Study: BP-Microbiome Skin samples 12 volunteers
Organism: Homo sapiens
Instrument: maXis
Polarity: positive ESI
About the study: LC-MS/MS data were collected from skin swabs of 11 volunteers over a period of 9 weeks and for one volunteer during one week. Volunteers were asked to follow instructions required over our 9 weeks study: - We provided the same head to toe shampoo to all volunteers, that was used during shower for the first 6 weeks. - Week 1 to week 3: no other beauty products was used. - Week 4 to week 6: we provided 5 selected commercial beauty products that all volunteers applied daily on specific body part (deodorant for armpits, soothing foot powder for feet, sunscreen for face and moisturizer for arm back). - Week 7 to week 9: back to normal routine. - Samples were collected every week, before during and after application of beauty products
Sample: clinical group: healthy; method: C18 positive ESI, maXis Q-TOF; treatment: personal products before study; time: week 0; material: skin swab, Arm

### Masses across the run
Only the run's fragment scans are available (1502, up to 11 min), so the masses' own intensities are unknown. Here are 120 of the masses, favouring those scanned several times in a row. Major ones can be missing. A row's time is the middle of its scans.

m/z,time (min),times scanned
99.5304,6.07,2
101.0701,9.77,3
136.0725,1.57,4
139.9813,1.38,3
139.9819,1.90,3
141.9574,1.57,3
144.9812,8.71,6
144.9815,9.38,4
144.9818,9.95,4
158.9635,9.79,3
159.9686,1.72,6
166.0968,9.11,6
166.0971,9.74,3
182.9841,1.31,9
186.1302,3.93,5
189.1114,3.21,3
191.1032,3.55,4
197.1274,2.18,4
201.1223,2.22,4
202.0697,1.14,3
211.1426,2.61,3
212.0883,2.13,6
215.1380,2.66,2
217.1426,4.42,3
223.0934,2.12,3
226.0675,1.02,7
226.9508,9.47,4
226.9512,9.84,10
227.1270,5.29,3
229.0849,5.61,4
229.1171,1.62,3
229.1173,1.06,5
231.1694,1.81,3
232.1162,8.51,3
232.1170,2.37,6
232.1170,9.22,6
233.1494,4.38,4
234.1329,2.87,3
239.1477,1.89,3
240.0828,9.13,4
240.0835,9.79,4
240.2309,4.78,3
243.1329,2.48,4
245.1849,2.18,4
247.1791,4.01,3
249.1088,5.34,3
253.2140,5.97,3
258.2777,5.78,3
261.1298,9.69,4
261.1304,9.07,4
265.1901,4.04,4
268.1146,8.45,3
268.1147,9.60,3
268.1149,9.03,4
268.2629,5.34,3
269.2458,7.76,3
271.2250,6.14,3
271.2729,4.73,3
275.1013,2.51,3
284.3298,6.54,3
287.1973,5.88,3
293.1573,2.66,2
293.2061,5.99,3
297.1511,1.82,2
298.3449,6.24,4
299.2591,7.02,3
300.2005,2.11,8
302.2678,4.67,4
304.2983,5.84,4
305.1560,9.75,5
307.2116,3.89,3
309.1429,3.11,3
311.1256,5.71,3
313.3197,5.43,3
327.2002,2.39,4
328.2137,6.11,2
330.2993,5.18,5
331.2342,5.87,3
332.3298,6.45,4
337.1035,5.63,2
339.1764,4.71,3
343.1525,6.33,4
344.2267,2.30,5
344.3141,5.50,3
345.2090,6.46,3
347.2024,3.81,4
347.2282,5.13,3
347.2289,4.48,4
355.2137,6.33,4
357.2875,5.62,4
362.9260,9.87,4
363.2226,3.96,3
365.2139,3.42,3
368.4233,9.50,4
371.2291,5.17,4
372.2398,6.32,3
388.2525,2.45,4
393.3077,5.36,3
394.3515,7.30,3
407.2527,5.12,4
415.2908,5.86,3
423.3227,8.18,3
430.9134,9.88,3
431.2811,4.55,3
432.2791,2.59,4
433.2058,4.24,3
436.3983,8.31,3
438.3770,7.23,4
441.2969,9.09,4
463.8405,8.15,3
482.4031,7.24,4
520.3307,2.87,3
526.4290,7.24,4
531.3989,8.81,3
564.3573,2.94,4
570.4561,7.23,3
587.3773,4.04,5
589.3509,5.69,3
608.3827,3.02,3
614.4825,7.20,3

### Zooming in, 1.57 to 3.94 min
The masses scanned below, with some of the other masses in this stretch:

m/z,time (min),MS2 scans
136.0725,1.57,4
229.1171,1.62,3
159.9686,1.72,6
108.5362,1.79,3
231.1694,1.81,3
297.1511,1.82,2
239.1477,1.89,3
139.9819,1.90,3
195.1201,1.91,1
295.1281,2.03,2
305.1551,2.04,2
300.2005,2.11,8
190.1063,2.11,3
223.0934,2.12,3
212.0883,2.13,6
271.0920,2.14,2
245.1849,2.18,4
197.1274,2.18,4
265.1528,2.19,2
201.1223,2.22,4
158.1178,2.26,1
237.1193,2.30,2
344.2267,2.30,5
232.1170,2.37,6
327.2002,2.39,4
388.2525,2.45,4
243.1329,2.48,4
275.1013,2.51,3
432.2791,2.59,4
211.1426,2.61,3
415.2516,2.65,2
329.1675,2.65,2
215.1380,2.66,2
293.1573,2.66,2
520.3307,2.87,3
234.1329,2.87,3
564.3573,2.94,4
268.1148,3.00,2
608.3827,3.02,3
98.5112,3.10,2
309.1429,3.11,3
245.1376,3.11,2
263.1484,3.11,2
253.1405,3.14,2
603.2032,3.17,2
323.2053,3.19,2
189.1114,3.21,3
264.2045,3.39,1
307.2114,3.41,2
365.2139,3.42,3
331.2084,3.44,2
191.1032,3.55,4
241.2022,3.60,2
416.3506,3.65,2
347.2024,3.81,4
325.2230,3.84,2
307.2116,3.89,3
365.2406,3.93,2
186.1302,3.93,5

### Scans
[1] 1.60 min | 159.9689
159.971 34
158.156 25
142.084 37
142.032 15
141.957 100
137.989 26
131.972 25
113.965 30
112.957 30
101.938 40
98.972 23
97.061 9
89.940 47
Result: Ion formula probably C4H2NO4S+. This scan alone may not settle the call.

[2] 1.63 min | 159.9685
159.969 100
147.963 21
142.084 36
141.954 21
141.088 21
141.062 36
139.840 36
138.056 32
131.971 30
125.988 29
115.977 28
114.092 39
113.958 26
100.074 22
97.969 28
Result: Ion formula probably C4H2NO4S+. This scan alone may not settle the call. Some main peaks are unassigned, so the spectrum may be mixed.

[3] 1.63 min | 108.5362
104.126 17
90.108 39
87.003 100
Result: Likely inorganic or metal-containing ion. This scan alone may not settle the call.

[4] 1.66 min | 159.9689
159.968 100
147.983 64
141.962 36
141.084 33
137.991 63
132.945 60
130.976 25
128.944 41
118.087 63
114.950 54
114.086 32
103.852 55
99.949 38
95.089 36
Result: Ion formula probably C4H2NO4S+. This scan alone may not settle the call. Some main peaks are unassigned, so the spectrum may be mixed.

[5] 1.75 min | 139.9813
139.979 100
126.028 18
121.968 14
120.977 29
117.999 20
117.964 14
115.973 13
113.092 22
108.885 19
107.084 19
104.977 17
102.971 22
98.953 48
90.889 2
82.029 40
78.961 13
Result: Likely inorganic or metal-containing ion. This scan alone may not settle the call.

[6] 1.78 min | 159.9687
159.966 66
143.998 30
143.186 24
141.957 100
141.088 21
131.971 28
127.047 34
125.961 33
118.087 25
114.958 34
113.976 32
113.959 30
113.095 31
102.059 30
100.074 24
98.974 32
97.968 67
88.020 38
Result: Mass differences fit H2O to 141.957.

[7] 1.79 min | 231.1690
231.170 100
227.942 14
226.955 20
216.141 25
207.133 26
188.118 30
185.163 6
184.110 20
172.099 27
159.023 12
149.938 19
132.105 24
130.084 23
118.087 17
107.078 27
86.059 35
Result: Mass differences fit CH2O2 to 185.163. Small ions: 118.087 C5H12NO2+, 86.059 C4H8NO+.

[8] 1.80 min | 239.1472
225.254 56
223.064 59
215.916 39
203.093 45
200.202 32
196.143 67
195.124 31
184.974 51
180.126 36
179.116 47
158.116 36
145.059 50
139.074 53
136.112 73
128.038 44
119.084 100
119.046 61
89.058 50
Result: Ion formula probably C10H23O6+. This scan alone may not settle the call. Some main peaks are unassigned, so the spectrum may be mixed.

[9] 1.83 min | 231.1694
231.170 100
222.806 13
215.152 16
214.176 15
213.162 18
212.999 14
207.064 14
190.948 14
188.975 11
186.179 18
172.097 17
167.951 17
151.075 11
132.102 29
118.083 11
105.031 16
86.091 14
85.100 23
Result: Mass differences fit C3H9N to 172.097.

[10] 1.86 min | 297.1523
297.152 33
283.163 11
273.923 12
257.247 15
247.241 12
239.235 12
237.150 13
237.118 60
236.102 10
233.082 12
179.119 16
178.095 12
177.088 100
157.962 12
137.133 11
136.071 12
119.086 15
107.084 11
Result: Small ions: 137.133 C10H17+, 119.086 C9H11+.

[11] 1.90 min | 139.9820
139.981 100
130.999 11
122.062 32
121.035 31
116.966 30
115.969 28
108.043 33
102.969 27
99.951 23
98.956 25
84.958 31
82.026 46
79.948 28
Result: Likely inorganic or metal-containing ion. This scan alone may not settle the call.

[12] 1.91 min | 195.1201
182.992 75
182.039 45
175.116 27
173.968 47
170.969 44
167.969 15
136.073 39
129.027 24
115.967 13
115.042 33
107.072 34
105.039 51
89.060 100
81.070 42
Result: Small ions: 81.070 C6H9+.

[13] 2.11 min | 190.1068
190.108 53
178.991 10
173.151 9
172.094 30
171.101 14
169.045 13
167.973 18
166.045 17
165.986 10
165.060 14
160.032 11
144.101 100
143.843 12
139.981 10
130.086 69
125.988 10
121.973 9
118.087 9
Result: Composition C8H16NO4+; not identified further. Likely class: Carboxylic acids and derivatives.
Peak formulas, by exact mass: 190.108 = C8H16NO4+ (precursor); 144.101 = C7H14NO2+ loss of CH2O2; 130.086 = C6H12NO2+ loss of C2H4O2; 118.087 = C5H12NO2+ loss of C3H4O2

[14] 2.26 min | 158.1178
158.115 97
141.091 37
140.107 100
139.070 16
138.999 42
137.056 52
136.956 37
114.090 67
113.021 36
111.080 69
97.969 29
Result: Mass differences fit NH3 to 141.091, H2O to 140.107. Tentative formulas, best first: C8H16NO2+ 0.86. The first would be C8H15NO2 as [M+H]+. If C8H16NO2+: assigned ions: 141.091 C8H13O2+, 140.107 C8H14NO+, 114.090 C6H12NO+, 111.080 C7H11O+.

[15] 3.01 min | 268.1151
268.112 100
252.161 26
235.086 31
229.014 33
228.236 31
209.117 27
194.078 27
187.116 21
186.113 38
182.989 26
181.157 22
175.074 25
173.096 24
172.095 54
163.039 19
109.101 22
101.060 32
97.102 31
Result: Small ions: 109.101 C8H13+, 97.102 C7H13+.

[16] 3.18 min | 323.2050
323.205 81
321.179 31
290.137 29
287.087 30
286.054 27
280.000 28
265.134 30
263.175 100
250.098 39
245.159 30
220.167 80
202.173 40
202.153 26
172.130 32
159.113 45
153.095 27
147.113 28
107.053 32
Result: Mass differences fit C6H6 to 245.159.

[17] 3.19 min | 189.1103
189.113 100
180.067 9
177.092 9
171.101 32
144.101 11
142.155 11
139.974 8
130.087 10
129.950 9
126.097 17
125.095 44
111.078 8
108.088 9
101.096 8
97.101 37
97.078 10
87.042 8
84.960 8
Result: Composition C9H17O4+; not identified further. This scan alone may not settle the call.

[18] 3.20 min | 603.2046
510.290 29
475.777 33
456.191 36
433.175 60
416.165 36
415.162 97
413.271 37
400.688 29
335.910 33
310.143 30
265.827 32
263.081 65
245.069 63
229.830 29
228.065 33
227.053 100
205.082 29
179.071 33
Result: Ion formula probably C28H36NaO13+.
Peak formulas, by exact mass: 415.162 = C19H27O10+; 205.082 = C10H14NaO3+; 179.071 = C10H11O3+

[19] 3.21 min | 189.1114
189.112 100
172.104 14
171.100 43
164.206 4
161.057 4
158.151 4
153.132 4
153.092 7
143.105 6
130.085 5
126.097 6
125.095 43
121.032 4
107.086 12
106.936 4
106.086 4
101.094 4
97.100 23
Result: [M+H]+ of C9H16O4; best candidate, uncertain: Azelaic acid, O=C(O)CCCCCCCC(=O)O. Likely class: Fatty Acyls.
Possible structures for C9H16O4 [M+H]+ (probability): Azelaic acid, O=C(O)CCCCCCCC(=O)O (0.65); other (0.35)
Peak formulas, by exact mass: 189.112 = C9H17O4+ (precursor); 171.100 = C9H15O3+ loss of H2O; 153.092 = C9H13O2+ loss of 2 H2O; 143.105 = C8H15O2+ loss of CH2O2; 125.095 = C8H13O+ loss of CH2O2 + H2O; 107.086 = C8H11+; 97.100 = C7H13+ loss of C2H4O4

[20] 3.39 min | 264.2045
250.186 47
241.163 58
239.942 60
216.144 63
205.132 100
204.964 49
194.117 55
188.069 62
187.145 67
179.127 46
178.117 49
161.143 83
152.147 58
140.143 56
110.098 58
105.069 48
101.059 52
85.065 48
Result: Mass differences fit C3H9N to 205.132. Small ions: 140.143 C9H18N+.

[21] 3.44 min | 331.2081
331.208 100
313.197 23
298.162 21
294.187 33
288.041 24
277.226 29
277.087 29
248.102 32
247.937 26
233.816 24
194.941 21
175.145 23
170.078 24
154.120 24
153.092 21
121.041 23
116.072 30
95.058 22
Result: Mass differences fit H2O to 313.197. Small ions: 116.072 C5H10NO2+.

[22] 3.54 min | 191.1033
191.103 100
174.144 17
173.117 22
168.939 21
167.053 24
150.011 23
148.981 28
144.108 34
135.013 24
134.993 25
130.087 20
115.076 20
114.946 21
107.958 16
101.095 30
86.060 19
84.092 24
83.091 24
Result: Small ions: 86.060 C4H8NO+.

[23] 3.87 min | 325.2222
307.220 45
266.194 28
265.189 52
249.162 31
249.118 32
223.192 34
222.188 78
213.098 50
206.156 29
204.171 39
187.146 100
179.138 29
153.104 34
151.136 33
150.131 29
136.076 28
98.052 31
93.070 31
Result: Small ions: 93.070 C7H9+.

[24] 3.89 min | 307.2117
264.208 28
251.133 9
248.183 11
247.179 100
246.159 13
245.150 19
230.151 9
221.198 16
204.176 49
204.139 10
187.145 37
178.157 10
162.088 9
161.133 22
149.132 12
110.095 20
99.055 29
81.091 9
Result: Small ions: 161.133 C12H17+. Tentative formulas, best first: C16H27N4O2+ 0.14.

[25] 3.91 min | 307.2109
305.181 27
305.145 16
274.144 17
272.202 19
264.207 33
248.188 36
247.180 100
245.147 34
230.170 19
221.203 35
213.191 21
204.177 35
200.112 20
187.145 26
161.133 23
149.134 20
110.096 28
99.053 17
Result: Small ions: 161.133 C12H17+.

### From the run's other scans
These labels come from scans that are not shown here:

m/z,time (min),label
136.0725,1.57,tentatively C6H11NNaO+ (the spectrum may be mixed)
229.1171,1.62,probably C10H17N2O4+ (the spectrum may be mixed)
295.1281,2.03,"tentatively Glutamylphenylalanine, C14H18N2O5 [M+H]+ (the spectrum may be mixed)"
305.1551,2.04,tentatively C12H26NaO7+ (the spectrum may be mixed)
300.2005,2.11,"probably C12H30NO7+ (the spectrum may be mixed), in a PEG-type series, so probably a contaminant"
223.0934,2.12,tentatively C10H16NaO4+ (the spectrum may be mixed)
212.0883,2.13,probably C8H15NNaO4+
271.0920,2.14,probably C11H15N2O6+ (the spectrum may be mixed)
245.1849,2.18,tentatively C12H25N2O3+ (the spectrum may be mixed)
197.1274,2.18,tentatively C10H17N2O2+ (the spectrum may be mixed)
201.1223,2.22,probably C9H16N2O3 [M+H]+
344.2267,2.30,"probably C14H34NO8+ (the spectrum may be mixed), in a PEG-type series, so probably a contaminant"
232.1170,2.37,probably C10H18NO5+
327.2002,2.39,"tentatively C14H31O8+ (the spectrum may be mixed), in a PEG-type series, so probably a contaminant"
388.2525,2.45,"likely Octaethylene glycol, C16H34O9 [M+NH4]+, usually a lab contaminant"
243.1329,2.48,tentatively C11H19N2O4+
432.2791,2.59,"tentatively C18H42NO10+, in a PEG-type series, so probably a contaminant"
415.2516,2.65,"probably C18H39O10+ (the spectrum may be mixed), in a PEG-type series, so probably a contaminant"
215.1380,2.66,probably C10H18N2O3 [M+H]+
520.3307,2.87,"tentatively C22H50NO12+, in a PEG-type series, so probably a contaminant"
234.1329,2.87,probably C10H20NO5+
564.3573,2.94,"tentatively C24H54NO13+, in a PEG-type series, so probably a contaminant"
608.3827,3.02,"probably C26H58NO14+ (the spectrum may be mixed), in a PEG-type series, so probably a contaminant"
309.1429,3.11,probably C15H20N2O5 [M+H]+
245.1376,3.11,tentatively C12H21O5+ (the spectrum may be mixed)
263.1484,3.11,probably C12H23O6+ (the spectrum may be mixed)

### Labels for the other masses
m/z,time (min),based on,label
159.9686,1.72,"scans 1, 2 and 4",tentatively C4H2NO4S+
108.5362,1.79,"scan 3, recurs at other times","probably an inorganic or metal-containing ion (perhaps background, or a peak's tail)"
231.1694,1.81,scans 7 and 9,not assigned
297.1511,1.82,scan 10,not assigned
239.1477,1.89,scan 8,tentatively C10H23O6+ (the spectrum may be mixed)
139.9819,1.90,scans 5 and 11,probably an inorganic or metal-containing ion
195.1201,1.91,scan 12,not assigned
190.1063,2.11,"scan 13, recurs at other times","C8H16NO4+ (perhaps background, or a peak's tail)"
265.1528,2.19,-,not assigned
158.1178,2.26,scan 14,not assigned
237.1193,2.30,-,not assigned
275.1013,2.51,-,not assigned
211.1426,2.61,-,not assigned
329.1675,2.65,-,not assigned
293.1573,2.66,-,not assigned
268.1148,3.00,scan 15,not assigned
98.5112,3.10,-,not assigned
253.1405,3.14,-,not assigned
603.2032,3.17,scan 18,tentatively C28H36NaO13+
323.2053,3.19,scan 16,not assigned
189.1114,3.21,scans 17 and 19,"tentatively Azelaic acid, C9H16O4 [M+H]+"
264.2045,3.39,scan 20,not assigned
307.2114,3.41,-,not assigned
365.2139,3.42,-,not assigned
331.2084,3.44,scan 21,not assigned
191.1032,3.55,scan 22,not assigned
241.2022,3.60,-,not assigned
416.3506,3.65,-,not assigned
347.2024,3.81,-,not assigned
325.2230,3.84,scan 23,not assigned
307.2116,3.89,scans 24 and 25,not assigned
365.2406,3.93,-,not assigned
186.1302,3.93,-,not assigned